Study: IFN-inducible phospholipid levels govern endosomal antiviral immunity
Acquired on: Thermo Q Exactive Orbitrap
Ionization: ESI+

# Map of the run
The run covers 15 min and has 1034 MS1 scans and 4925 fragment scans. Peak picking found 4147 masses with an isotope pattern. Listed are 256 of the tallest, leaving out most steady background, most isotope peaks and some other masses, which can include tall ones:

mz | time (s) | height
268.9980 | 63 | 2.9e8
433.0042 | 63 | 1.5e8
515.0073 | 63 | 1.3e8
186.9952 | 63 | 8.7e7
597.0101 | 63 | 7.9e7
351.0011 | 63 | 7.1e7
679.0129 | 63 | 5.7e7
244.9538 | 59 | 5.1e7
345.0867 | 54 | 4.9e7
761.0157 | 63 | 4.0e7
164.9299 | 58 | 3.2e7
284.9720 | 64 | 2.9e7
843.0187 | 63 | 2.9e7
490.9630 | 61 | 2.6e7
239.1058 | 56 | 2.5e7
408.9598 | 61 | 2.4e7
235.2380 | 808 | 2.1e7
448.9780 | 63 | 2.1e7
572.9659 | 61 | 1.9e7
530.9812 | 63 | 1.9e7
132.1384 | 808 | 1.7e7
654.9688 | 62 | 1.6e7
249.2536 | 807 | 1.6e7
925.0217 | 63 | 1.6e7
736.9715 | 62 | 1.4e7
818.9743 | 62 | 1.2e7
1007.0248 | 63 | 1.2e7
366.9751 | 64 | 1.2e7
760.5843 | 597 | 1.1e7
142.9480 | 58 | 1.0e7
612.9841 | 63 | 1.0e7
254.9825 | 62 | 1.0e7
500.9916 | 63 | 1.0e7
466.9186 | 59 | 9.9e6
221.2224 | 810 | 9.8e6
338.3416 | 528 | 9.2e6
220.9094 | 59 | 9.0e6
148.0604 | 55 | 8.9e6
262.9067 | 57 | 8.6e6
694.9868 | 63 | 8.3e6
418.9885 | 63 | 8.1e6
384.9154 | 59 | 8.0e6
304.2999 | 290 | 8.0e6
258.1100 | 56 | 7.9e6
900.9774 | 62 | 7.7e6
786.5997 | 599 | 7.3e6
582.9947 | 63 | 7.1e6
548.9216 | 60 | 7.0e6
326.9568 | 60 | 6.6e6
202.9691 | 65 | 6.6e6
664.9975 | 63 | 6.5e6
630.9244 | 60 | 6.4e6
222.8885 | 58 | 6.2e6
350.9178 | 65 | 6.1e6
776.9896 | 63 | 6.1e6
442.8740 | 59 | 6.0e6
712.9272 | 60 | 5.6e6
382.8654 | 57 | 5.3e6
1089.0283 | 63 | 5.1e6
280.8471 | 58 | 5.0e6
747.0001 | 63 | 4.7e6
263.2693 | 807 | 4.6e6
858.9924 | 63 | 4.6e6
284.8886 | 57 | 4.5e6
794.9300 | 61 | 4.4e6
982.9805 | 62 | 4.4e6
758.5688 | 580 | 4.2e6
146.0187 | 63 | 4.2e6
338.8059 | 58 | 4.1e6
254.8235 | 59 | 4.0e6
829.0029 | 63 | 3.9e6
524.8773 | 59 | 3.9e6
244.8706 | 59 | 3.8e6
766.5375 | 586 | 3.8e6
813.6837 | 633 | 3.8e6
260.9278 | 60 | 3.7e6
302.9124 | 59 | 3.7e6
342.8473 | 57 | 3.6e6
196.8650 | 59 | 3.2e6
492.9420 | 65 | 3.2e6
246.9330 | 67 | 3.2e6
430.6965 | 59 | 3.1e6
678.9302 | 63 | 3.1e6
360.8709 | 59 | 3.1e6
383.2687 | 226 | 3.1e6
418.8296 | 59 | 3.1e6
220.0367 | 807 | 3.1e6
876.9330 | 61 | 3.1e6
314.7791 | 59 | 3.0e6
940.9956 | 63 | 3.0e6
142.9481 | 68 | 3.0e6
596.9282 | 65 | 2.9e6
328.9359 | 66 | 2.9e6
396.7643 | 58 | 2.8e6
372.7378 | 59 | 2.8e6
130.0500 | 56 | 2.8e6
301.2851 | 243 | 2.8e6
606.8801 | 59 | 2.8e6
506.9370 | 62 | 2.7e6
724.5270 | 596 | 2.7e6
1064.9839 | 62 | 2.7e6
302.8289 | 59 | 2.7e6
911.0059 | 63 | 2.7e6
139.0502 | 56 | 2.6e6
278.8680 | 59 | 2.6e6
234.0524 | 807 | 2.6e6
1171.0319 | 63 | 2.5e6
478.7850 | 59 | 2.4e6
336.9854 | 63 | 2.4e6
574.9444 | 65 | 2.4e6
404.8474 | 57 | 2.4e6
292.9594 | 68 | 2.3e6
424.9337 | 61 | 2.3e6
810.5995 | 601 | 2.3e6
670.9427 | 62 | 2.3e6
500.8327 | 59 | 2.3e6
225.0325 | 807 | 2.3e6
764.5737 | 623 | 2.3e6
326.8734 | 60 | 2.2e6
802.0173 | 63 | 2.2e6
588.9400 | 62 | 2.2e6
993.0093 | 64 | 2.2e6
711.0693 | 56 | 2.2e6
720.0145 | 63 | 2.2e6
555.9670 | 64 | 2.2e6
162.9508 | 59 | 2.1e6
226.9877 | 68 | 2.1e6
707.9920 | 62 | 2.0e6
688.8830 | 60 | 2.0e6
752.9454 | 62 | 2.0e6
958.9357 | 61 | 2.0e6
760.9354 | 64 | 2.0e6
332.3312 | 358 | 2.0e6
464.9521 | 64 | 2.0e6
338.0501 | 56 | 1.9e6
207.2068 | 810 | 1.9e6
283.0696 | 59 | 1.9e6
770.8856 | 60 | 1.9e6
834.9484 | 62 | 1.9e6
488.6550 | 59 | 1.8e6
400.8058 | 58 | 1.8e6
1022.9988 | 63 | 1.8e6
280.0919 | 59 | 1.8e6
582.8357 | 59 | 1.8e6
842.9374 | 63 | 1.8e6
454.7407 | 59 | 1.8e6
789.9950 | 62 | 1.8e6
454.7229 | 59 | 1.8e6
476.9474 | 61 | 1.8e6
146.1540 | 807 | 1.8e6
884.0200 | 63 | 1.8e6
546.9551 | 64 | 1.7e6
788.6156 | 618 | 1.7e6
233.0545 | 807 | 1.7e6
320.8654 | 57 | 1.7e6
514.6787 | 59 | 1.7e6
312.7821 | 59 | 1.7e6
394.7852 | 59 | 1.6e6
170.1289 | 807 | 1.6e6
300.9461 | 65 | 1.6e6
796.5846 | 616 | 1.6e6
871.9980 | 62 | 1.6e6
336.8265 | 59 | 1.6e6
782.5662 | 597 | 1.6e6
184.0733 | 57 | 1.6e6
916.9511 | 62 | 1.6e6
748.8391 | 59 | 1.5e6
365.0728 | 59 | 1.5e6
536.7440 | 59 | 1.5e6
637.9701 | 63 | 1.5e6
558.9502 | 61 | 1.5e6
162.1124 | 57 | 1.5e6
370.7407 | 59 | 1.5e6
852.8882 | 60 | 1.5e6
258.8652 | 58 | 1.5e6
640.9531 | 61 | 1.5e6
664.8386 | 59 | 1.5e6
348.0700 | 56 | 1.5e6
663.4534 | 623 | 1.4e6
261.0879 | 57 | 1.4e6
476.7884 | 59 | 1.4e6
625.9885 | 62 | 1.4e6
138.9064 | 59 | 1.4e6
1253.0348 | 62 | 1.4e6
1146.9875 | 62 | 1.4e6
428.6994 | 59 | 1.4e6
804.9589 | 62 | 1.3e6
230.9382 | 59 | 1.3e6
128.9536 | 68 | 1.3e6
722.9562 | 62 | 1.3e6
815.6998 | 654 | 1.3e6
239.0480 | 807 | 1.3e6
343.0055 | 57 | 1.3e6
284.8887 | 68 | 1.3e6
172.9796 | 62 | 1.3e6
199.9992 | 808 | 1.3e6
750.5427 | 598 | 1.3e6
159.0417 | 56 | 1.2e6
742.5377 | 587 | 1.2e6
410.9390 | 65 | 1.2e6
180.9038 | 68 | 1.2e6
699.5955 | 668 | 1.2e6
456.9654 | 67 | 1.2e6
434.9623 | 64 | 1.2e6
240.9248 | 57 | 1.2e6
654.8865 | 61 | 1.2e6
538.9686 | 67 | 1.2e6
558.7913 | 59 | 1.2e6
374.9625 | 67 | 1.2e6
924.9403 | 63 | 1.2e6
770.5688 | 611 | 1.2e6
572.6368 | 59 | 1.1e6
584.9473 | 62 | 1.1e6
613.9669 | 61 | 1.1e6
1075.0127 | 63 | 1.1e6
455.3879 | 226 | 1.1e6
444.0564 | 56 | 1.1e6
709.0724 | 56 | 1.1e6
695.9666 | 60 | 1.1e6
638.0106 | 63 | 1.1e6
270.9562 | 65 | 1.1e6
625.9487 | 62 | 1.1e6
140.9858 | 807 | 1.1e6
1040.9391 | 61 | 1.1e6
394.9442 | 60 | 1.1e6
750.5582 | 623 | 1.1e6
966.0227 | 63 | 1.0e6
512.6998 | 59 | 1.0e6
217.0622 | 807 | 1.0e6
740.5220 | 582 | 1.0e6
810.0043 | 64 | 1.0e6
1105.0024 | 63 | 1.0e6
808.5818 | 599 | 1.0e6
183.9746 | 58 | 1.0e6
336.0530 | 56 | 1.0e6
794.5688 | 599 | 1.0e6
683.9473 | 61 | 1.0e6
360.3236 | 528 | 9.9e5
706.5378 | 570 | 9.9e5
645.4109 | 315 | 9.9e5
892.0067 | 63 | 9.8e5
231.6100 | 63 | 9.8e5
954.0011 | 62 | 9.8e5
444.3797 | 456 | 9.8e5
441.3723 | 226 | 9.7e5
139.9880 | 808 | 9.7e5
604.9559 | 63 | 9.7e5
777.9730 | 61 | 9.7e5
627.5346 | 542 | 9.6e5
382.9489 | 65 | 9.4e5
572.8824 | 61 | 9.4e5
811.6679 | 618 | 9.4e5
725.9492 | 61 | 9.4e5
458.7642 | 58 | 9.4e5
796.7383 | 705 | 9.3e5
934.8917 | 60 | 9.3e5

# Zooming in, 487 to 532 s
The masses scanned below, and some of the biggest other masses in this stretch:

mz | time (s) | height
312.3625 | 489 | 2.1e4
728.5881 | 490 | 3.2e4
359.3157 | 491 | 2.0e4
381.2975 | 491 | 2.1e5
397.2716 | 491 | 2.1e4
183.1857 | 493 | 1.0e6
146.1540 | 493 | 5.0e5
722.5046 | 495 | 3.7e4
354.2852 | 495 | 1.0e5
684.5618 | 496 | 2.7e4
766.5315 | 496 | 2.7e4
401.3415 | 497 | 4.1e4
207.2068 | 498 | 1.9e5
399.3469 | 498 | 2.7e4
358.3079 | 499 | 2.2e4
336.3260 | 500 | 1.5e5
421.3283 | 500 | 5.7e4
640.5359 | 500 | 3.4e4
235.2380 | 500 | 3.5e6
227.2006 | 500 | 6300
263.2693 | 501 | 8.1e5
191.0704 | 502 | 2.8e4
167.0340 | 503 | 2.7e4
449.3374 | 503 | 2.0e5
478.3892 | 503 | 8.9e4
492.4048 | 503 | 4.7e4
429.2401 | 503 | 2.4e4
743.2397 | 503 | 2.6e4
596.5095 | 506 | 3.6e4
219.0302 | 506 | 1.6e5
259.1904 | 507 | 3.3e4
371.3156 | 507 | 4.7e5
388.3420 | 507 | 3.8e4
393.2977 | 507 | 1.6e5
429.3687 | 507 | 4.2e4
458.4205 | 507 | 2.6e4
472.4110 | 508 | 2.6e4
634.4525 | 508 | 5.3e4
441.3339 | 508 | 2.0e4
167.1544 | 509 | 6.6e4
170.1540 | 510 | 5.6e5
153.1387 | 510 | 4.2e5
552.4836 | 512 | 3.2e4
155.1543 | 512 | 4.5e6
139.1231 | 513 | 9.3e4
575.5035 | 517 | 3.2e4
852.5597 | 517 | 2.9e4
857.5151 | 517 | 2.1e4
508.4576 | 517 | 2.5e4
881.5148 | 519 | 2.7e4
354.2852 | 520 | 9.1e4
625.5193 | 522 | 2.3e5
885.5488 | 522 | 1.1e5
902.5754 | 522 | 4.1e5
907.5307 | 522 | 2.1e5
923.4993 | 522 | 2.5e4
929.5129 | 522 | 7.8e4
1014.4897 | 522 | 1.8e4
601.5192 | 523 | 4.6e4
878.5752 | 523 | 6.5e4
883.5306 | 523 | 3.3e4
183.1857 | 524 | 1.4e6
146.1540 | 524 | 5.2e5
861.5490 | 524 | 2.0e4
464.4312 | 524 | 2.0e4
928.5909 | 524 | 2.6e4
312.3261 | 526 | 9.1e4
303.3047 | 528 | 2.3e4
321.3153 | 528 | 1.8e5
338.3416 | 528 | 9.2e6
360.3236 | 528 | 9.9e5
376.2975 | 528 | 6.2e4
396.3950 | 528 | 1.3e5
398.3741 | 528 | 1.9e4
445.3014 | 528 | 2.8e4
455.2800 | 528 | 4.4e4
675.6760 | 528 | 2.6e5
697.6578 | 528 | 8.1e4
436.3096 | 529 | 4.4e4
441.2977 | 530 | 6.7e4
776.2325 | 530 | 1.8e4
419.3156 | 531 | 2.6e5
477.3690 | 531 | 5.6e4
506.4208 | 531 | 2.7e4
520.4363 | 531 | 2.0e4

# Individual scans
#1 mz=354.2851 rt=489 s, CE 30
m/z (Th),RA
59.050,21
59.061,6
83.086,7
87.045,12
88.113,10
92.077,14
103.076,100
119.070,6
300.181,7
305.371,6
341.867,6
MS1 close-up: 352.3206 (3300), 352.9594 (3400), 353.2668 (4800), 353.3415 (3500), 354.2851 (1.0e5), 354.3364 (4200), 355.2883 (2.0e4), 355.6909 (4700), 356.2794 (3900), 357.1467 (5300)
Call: Likely formula C17H36O6 ([M+NH4]+, ion C17H40NO6+). Class: Organooxygen compounds.
Peak formulas, by exact mass:
  103.076: C5H11O2+
  87.045: C4H7O2+
  83.086: C6H11+
  59.050: C3H7O+
Ranked candidates for C17H36O6 [M+NH4]+:
  CCCCOCCOCCOCOCCOCCOCCCC, p=40%
  not listed, p=60%

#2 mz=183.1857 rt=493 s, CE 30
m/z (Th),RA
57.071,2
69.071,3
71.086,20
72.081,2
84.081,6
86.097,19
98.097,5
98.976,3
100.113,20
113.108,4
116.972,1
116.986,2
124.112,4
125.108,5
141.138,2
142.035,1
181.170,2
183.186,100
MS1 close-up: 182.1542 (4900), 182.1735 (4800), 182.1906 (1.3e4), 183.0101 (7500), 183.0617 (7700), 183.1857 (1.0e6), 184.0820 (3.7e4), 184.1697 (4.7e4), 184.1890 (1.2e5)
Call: Composition C11H23N2+; not identified further.
Peak formulas, by exact mass:
  183.186: precursor
  141.138: C8H17N2+ loss of C3H6
  125.108: C7H13N2+ loss of C4H10
  124.112: C8H14N+ loss of C3H9N
  113.108: C6H13N2+ loss of C5H10
  100.113: C6H14N+ loss of C5H9N
  98.097: C6H12N+ loss of C5H11N
  86.097: C5H12N+ loss of C6H11N
  84.081: C5H10N+ loss of C6H13N
  72.081: C4H10N+
  71.086: C5H11+
  69.071: C5H9+
  57.071: C4H9+

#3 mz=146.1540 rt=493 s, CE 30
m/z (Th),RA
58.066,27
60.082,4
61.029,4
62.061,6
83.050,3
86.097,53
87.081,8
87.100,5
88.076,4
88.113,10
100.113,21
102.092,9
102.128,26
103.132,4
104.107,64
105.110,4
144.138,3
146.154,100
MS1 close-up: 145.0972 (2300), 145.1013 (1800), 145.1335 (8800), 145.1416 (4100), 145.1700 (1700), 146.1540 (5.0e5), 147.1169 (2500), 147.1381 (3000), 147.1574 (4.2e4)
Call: Composition C8H20NO+; not identified further. Class: Organonitrogen compounds.
Peak formulas, by exact mass:
  146.154: precursor
  104.107: C5H14NO+ loss of C3H6
  102.128: C6H16N+ loss of C2H4O
  102.092: C5H12NO+ loss of C3H8
  100.113: C6H14N+ loss of C2H6O
  88.113: C5H14N+ loss of C3H6O
  88.076: C4H10NO+ loss of C4H10
  87.081: C5H11O+ loss of C3H9N
  86.097: C5H12N+ loss of C3H8O
  62.061: C2H8NO+ loss of C6H12
  60.082: C3H10N+ loss of C5H10O
  58.066: C3H8N+ loss of C5H12O

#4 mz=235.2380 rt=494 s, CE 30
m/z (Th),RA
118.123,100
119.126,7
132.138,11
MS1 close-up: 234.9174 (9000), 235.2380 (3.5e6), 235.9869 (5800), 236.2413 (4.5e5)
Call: Best ion formula, uncertain: C12H31N2O2+. The call may need more than this one scan.
Peak formulas, by exact mass:
  132.138: C7H18NO+
  118.123: C6H16NO+

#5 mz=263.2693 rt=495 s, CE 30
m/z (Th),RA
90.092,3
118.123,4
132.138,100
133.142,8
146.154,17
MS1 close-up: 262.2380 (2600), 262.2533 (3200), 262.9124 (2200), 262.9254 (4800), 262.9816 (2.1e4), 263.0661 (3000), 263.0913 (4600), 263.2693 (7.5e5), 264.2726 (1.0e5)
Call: Likely formula C7H17NO ([2M+H]+, ion C14H35N2O2+). Class: Organonitrogen compounds. Another ion of the same compound would help confirm this.
Peak formulas, by exact mass:
  146.154: C8H20NO+
  132.138: C7H18NO+

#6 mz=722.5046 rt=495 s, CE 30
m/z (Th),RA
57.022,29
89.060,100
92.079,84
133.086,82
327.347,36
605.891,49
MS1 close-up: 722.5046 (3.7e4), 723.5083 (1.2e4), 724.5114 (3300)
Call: Best ion formula, uncertain: C37H72NO12+. A better scan would help confirm this.

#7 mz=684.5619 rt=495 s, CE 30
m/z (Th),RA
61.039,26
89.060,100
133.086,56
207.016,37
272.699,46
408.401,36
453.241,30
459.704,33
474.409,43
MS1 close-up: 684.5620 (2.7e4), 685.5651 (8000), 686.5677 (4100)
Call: Likely formula C36H74O10 ([M+NH4]+, ion C36H78NO10+).

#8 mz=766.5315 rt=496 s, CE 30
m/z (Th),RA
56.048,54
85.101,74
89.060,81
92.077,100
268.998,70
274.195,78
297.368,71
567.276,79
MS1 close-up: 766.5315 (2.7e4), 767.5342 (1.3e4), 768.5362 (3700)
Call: Best ion formula, uncertain: C39H76NO13+. A better scan would help confirm this. Much of the strong signal is not assigned to this ion.

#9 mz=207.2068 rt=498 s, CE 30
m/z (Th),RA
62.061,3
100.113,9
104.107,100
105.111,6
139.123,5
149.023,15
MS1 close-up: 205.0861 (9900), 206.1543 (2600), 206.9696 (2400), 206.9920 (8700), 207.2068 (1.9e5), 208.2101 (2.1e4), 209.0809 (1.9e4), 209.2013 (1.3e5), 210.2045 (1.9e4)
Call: Possibly a dimer of the ion at 104.107. Low-mass fragments fit 104.107 C5H14NO+. Possible markers: 104.107 (choline).

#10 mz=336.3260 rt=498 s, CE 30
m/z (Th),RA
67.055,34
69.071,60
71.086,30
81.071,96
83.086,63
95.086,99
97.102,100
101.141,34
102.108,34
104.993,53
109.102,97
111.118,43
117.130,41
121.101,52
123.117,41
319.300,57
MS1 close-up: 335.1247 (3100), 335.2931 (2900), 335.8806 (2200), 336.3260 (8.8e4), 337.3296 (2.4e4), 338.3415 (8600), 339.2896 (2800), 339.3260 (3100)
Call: Composition C22H42NO+; not identified further.
Peak formulas, by exact mass:
  319.300: C22H39O+ loss of NH3
  123.117: C9H15+
  121.101: C9H13+
  111.118: C8H15+
  109.102: C8H13+
  97.102: C7H13+
  95.086: C7H11+
  83.086: C6H11+
  81.071: C6H9+
  71.086: C5H11+
  69.071: C5H9+
  67.055: C5H7+

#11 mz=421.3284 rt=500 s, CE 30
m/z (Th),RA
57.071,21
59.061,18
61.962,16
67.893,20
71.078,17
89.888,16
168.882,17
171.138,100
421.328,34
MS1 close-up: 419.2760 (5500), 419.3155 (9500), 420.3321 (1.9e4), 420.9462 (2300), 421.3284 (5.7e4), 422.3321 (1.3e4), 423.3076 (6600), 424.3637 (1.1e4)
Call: Likely formula C24H46O4 ([M+Na]+, ion C24H46NaO4+). Class: Fatty Acyls. Another ion of the same compound would help confirm this.
Peak formulas, by exact mass:
  421.328: precursor
  171.138: C10H19O2+
  57.071: C4H9+

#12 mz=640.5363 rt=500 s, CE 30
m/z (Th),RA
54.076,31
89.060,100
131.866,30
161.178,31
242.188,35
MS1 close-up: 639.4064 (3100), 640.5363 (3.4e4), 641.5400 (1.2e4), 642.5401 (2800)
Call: Likely formula C34H70O9 ([M+NH4]+, ion C34H74NO9+). A better scan would help confirm this.
Ranked candidates for C34H70O9 [M+NH4]+:
  CCCCCCCCCCCCCCCCCCOCCOCCOCCOCCOCCOCCOCCOCCO, p=31%
  not listed, p=69%

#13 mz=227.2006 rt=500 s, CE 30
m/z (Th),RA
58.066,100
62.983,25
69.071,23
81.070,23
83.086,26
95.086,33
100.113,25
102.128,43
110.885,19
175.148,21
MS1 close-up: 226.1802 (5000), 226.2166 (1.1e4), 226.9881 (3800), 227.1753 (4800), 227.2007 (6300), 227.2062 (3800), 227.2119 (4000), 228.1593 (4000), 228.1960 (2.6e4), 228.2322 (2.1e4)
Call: Likely formula C14H26O2 ([M+H]+, ion C14H27O2+). Much of the strong signal is not assigned to this ion. The spectrum may be mixed.

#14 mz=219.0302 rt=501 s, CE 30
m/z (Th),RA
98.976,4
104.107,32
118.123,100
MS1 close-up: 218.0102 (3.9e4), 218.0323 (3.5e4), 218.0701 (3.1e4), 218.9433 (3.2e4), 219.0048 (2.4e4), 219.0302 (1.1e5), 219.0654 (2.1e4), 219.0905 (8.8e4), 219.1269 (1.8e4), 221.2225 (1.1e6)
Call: No confident match or formula. The spectrum may be mixed.

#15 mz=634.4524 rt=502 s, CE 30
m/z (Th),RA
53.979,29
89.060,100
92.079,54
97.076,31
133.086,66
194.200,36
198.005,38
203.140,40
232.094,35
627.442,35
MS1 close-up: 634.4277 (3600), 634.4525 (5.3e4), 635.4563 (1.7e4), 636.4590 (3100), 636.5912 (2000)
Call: Composition C33H64NO10+; not identified further.
Peak formulas, by exact mass:
  198.005: C7H4NO6+
  133.086: C6H13O3+
  89.060: C4H9O2+

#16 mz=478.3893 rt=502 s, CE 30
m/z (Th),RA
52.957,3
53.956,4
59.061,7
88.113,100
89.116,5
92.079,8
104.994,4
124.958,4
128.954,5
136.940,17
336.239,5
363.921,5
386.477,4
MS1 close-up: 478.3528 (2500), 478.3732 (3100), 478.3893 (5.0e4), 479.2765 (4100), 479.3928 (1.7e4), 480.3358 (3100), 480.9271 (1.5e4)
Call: Composition C29H52NO4+; not identified further. A better scan would help confirm this.
Peak formulas, by exact mass:
  88.113: C5H14N+

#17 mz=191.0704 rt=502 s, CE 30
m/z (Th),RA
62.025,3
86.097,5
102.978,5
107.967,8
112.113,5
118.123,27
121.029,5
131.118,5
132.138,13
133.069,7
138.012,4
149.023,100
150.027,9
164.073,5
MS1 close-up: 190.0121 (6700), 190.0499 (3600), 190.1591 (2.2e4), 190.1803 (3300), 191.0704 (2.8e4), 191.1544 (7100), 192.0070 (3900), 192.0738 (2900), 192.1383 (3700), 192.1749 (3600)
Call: Neutral losses: C3H6 to 149.023. Low-mass fragments fit 121.029 C7H5O2+, 112.113 C7H14N+.

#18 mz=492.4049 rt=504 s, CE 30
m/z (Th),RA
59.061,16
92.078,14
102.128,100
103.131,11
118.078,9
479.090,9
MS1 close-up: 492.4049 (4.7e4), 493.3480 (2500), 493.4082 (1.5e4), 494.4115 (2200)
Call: Best ion formula, uncertain: C30H54NO4+.
Peak formulas, by exact mass:
  102.128: C6H16N+

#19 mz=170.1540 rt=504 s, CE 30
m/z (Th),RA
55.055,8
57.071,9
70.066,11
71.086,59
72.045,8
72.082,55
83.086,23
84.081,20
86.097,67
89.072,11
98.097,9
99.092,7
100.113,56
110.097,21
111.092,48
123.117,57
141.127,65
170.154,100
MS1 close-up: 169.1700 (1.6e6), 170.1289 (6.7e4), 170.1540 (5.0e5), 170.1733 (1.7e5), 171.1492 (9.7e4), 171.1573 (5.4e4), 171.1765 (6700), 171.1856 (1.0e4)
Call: Likely formula C10H19NO ([M+H]+, ion C10H20NO+).
Peak formulas, by exact mass:
  170.154: precursor
  141.127: C9H17O+ loss of CH3N
  123.117: C9H15+ loss of CH5NO
  110.097: C7H12N+ loss of C3H8O
  100.113: C6H14N+ loss of C4H6O
  98.097: C6H12N+ loss of C4H8O
  86.097: C5H12N+ loss of C5H8O
  84.081: C5H10N+ loss of C5H10O
  83.086: C6H11+ loss of C4H9NO
  72.082: C4H10N+ loss of C6H10O
  72.045: C3H6NO+ loss of C7H14
  71.086: C5H11+ loss of C5H9NO
  70.066: C4H8N+
  57.071: C4H9+
  55.055: C4H7+

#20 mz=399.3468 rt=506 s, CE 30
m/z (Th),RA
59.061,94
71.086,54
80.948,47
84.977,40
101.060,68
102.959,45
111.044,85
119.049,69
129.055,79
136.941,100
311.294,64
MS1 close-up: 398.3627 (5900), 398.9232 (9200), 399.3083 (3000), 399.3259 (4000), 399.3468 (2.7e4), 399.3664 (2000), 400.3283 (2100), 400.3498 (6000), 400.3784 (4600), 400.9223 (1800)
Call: Likely formula C24H46O4 ([M+H]+, ion C24H47O4+).

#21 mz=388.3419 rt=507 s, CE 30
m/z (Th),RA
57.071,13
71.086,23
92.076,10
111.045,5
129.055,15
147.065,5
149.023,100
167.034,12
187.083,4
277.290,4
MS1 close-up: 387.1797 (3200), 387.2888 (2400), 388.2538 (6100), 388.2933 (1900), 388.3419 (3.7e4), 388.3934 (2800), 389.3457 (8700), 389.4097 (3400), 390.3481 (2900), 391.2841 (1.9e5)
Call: Composition C22H46NO4+; not identified further.

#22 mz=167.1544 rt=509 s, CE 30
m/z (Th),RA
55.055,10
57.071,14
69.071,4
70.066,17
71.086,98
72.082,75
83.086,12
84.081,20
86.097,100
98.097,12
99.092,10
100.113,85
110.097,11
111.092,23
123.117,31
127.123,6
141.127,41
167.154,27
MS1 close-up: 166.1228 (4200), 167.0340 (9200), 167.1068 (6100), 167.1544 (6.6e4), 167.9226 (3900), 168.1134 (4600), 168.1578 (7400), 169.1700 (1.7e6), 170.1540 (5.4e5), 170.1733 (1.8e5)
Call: Composition C10H19N2+; not identified further.
Peak formulas, by exact mass:
  167.154: precursor
  127.123: C7H15N2+ loss of C3H4
  123.117: C9H15+ loss of CH4N2
  111.092: C6H11N2+ loss of C4H8
  110.097: C7H12N+ loss of C3H7N
  100.113: C6H14N+ loss of C4H5N
  99.092: C5H11N2+ loss of C5H8
  98.097: C6H12N+ loss of C4H7N
  86.097: C5H12N+ loss of C5H7N
  84.081: C5H10N+ loss of C5H9N
  83.086: C6H11+ loss of C4H8N2
  72.082: C4H10N+ loss of C6H9N
  71.086: C5H11+ loss of C5H8N2
  70.066: C4H8N+ loss of C6H11N
  69.071: C5H9+ loss of C5H10N2
  57.071: C4H9+
  55.055: C4H7+

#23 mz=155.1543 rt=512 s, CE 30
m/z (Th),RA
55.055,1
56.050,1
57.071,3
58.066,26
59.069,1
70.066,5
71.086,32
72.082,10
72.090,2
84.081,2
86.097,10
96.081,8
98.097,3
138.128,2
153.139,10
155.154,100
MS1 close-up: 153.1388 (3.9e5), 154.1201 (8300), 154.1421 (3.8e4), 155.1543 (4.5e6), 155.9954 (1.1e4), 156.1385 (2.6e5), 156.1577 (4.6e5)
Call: Composition C9H19N2+; not identified further.
Peak formulas, by exact mass:
  155.154: precursor
  138.128: C9H16N+ loss of NH3
  98.097: C6H12N+ loss of C3H7N
  96.081: C6H10N+ loss of C3H9N
  86.097: C5H12N+ loss of C4H7N
  84.081: C5H10N+ loss of C4H9N
  72.082: C4H10N+ loss of C5H9N
  71.086: C5H11+ loss of C4H8N2
  70.066: C4H8N+ loss of C5H11N
  58.066: C3H8N+ loss of C6H11N
  57.071: C4H9+ loss of C5H10N2

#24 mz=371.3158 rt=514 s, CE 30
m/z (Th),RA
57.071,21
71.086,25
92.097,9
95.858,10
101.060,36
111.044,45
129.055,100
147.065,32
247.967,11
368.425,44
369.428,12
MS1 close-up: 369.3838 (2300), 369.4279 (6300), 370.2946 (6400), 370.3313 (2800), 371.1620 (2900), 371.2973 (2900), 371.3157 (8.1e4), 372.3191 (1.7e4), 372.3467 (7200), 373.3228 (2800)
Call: Elutes with scan 21, and the two masses fit one molecule, C22H42O4, as [M+NH4]+ there and [M+H]+ here. Likely Di(2-ethylhexyl) adipate, CCCCC(CC)COC(=O)CCCCC(=O)OCC(CC)CCCC (C22H42O4, [M+H]+). Class: Fatty Acyls.
Peak formulas, by exact mass:
  147.065: C6H11O4+
  129.055: C6H9O3+
  111.044: C6H7O2+
  101.060: C5H9O2+
  71.086: C5H11+
  57.071: C4H9+ (*CCCC)
Ranked candidates for C22H42O4 [M+H]+:
  Di(2-ethylhexyl) adipate, CCCCC(CC)COC(=O)CCCCC(=O)OCC(CC)CCCC, p=80%
  Dioctyl adipate, CCCCCCCCOC(=O)CCCCC(=O)OCCCCCCCC, p=5%
  not listed, p=15%

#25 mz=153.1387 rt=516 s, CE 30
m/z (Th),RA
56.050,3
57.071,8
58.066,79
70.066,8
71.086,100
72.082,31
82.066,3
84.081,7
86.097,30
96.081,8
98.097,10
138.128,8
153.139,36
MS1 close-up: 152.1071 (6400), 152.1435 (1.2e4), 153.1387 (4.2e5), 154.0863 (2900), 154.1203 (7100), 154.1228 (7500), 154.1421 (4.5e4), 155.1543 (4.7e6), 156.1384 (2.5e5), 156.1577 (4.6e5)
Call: Composition C9H17N2+; not identified further.
Peak formulas, by exact mass:
  153.139: precursor
  98.097: C6H12N+ loss of C3H5N
  96.081: C6H10N+ loss of C3H7N
  86.097: C5H12N+ loss of C4H5N
  84.081: C5H10N+ loss of C4H7N
  72.082: C4H10N+ loss of C5H7N
  71.086: C5H11+ loss of C4H6N2
  70.066: C4H8N+ loss of C5H9N
  58.066: C3H8N+ loss of C6H9N
  57.071: C4H9+ loss of C5H8N2

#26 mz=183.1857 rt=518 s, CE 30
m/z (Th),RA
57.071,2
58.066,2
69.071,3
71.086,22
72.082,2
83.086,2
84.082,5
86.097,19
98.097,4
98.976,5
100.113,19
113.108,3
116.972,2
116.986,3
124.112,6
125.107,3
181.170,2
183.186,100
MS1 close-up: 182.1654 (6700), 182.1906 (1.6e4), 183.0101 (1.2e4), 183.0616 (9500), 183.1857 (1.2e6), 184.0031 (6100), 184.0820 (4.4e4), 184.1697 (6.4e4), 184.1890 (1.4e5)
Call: Composition C11H23N2+; not identified further.
Peak formulas, by exact mass:
  183.186: precursor
  125.107: C7H13N2+ loss of C4H10
  124.112: C8H14N+ loss of C3H9N
  113.108: C6H13N2+ loss of C5H10
  100.113: C6H14N+ loss of C5H9N
  98.097: C6H12N+ loss of C5H11N
  86.097: C5H12N+ loss of C6H11N
  84.082: C5H10N+ loss of C6H13N
  83.086: C6H11+
  72.082: C4H10N+
  71.086: C5H11+
  69.071: C5H9+
  58.066: C3H8N+
  57.071: C4H9+

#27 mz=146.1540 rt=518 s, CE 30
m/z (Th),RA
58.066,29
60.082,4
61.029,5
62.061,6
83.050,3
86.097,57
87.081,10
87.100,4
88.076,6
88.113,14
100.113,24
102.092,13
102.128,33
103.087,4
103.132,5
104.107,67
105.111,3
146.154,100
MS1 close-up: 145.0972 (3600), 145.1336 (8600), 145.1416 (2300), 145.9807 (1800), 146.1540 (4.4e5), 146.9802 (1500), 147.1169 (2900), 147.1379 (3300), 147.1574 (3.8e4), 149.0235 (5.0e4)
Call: Composition C8H20NO+; not identified further. Class: Organonitrogen compounds.
Peak formulas, by exact mass:
  146.154: precursor
  104.107: C5H14NO+ loss of C3H6
  102.128: C6H16N+ loss of C2H4O
  102.092: C5H12NO+ loss of C3H8
  100.113: C6H14N+ loss of C2H6O
  88.113: C5H14N+ loss of C3H6O
  88.076: C4H10NO+ loss of C4H10
  87.081: C5H11O+ loss of C3H9N
  86.097: C5H12N+ loss of C3H8O
  62.061: C2H8NO+ loss of C6H12
  60.082: C3H10N+ loss of C5H10O
  58.066: C3H8N+ loss of C5H12O

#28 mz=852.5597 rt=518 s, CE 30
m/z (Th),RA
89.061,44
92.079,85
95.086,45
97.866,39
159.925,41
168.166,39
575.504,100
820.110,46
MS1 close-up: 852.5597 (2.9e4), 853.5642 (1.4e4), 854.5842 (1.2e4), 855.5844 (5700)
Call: phosphatidylinositol; PI 34:2; C43H79O13P; [M+NH4]+.
Peak formulas, by exact mass:
  95.086: C7H11+
  89.061: C4H9O2+

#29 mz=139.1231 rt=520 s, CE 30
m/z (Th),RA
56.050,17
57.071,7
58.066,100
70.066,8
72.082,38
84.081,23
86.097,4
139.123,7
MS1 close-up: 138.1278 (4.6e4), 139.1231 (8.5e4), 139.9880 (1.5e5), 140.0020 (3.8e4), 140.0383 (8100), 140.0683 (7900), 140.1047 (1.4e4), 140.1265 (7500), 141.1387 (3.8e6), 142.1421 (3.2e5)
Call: Composition C8H15N2+; not identified further.
Peak formulas, by exact mass:
  139.123: precursor
  86.097: C5H12N+ loss of C3H3N
  84.081: C5H10N+ loss of C3H5N
  72.082: C4H10N+ loss of C4H5N
  70.066: C4H8N+ loss of C4H7N
  58.066: C3H8N+ loss of C5H7N
  57.071: C4H9+ loss of C4H6N2
  56.050: C3H6N+ loss of C5H9N

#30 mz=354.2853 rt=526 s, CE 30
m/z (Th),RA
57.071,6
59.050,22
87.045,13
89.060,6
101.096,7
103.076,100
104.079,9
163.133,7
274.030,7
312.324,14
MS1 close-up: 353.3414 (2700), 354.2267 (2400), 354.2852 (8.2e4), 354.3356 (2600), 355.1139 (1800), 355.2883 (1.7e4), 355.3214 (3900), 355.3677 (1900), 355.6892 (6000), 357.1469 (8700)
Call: Likely formula C17H36O6 ([M+NH4]+, ion C17H40NO6+). Class: Organooxygen compounds.
Peak formulas, by exact mass:
  163.133: C8H19O3+
  103.076: C5H11O2+
  101.096: C6H13O+
  89.060: C4H9O2+
  87.045: C4H7O2+
  59.050: C3H7O+
  57.071: C4H9+
Ranked candidates for C17H36O6 [M+NH4]+:
  CCCCOCCOCCOCOCCOCCOCCCC, p=40%
  not listed, p=60%

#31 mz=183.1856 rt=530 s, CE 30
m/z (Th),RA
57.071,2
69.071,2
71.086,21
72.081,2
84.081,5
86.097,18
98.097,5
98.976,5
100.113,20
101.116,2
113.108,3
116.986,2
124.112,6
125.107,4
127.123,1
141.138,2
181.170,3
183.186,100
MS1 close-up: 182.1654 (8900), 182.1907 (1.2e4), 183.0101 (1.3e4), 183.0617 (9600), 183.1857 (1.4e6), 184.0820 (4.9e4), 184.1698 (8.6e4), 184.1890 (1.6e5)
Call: Composition C11H23N2+; not identified further.
Peak formulas, by exact mass:
  183.186: precursor
  141.138: C8H17N2+ loss of C3H6
  127.123: C7H15N2+ loss of C4H8
  125.107: C7H13N2+ loss of C4H10
  124.112: C8H14N+ loss of C3H9N
  113.108: C6H13N2+ loss of C5H10
  100.113: C6H14N+ loss of C5H9N
  98.097: C6H12N+ loss of C5H11N
  86.097: C5H12N+ loss of C6H11N
  84.081: C5H10N+ loss of C6H13N
  72.081: C4H10N+
  71.086: C5H11+
  69.071: C5H9+
  57.071: C4H9+

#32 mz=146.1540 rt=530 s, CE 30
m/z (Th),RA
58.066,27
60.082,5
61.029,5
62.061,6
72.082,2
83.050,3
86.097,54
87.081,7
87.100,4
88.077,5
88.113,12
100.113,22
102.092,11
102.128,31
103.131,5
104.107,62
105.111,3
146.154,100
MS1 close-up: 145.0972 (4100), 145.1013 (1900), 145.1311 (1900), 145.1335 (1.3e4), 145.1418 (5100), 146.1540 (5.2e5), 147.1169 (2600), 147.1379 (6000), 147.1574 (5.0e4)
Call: Composition C8H20NO+; not identified further. Class: Organonitrogen compounds.
Peak formulas, by exact mass:
  146.154: precursor
  104.107: C5H14NO+ loss of C3H6
  102.128: C6H16N+ loss of C2H4O
  102.092: C5H12NO+ loss of C3H8
  100.113: C6H14N+ loss of C2H6O
  88.113: C5H14N+ loss of C3H6O
  88.077: C4H10NO+ loss of C4H10
  87.081: C5H11O+ loss of C3H9N
  86.097: C5H12N+ loss of C3H8O
  62.061: C2H8NO+ loss of C6H12
  60.082: C3H10N+ loss of C5H10O
  58.066: C3H8N+ loss of C5H12O

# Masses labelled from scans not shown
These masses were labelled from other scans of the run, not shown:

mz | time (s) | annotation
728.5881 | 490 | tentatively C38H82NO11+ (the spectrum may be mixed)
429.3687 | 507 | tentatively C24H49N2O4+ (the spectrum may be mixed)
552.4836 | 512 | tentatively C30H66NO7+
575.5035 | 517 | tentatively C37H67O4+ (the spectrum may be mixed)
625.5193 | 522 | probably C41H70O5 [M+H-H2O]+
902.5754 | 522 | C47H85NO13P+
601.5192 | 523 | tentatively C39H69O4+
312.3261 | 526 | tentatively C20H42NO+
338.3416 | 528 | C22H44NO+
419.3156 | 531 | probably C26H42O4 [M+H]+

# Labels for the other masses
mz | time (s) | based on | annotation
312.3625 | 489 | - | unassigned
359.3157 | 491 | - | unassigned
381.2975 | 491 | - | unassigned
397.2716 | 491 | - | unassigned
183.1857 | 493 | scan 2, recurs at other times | C11H23N2+ (perhaps background, or a peak's tail)
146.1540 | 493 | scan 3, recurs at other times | C8H20NO+ (perhaps background, or a peak's tail)
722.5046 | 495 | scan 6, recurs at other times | tentatively C37H72NO12+ (perhaps background, or a peak's tail)
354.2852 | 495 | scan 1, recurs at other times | probably C17H36O6 [M+NH4]+ (perhaps background, or a peak's tail)
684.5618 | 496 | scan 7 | probably C36H74O10 [M+NH4]+
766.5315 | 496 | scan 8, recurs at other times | tentatively C39H76NO13+ (the spectrum may be mixed) (perhaps background, or a peak's tail)
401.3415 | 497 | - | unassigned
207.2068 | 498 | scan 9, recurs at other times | unassigned (perhaps background, or a peak's tail)
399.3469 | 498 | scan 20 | probably C24H46O4 [M+H]+
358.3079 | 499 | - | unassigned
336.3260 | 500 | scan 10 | C22H42NO+
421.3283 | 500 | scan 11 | probably C24H46O4 [M+Na]+
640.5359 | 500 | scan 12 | probably C34H70O9 [M+NH4]+
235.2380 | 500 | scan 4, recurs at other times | tentatively C12H31N2O2+ (perhaps background, or a peak's tail)
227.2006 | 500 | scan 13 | probably C14H26O2 [M+H]+ (the spectrum may be mixed)
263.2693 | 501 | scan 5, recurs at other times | probably C7H17NO [2M+H]+ (perhaps background, or a peak's tail)
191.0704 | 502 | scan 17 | unassigned
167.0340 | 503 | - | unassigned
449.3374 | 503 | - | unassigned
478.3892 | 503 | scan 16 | probably C29H52NO4+
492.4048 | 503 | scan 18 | tentatively C30H54NO4+
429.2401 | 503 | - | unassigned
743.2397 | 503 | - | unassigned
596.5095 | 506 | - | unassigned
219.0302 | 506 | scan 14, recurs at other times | unassigned (perhaps background, or a peak's tail)
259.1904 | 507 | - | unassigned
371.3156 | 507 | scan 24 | likely Di(2-ethylhexyl) adipate, C22H42O4 [M+H]+, usually a lab contaminant
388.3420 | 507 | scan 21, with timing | probably [M+NH4]+ of the molecule that gives 371.3156 (likely Di(2-ethylhexyl) adipate), usually a lab contaminant
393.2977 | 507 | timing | probably [M+Na]+ of the molecule that gives 371.3156 (likely Di(2-ethylhexyl) adipate), usually a lab contaminant
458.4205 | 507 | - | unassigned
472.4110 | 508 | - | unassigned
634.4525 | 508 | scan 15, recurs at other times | C33H64NO10+ (perhaps background, or a peak's tail)
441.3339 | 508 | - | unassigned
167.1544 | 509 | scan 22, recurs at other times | C10H19N2+ (perhaps background, or a peak's tail)
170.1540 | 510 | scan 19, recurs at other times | probably C10H19NO [M+H]+ (perhaps background, or a peak's tail)
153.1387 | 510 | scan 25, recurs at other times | C9H17N2+ (perhaps background, or a peak's tail)
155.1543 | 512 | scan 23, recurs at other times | C9H19N2+ (perhaps background, or a peak's tail)
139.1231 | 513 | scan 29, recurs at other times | C8H15N2+ (perhaps background, or a peak's tail)
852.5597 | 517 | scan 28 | PI 34:2, C43H79O13P [M+NH4]+
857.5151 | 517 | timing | probably [M+Na]+ of the molecule that gives 852.5597 (PI 34:2)
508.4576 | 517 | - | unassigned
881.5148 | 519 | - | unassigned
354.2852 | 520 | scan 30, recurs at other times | probably C17H36O6 [M+NH4]+ (perhaps background, or a peak's tail)
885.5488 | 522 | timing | probably [M+H]+ of the molecule that gives 902.5754 (C47H81O13P)
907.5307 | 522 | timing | probably [M+Na]+ of the molecule that gives 902.5754 (C47H81O13P)
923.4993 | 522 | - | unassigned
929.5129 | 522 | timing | probably [M+2Na-H]+ of the molecule that gives 902.5754 (C47H81O13P)
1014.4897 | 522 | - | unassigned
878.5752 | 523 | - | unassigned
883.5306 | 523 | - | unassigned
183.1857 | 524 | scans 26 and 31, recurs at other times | C11H23N2+ (perhaps background, or a peak's tail)
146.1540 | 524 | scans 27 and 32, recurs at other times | C8H20NO+ (perhaps background, or a peak's tail)
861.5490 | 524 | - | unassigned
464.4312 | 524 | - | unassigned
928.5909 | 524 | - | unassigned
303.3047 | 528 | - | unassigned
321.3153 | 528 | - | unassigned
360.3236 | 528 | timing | probably [M+Na]+ of the molecule that gives 338.3416 (C22H43NO)
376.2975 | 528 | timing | probably [M+K]+ of the molecule that gives 338.3416 (C22H43NO)
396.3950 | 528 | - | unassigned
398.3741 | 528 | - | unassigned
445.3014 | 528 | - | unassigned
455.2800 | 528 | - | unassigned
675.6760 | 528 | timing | probably [2M+H]+ of the molecule that gives 338.3416 (C22H43NO)
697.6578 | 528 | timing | probably [2M+Na]+ of the molecule that gives 338.3416 (C22H43NO)
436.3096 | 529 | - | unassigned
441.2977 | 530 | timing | probably [M+Na]+ of the molecule that gives 419.3156 (C26H42O4)
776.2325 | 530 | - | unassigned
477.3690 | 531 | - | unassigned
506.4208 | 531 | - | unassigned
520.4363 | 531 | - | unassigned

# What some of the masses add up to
- At 507 s, 3 masses probably come from one molecule, likely Di(2-ethylhexyl) adipate (C22H42O4), usually a lab contaminant: 371.3156 [M+H]+, 393.2977 [M+Na]+ and 388.3420 [M+NH4]+.
- At 517 s, 2 masses probably come from one molecule, PI 34:2 (C43H79O13P): 852.5597 [M+NH4]+ and 857.5151 [M+Na]+.
- At 522 s, 4 masses probably come from one molecule, C47H81O13P: 902.5754 [M+NH4]+, 885.5488 [M+H]+, 907.5307 [M+Na]+ and 929.5129 [M+2Na-H]+.
- At 528 s, 5 masses probably come from one molecule, C22H43NO: 338.3416 [M+H]+, 360.3236 [M+Na]+, 376.2975 [M+K]+, 675.6760 [2M+H]+ and 697.6578 [2M+Na]+.
- At 531 s, 2 masses probably come from one molecule, C26H42O4: 419.3156 [M+H]+ and 441.2977 [M+Na]+.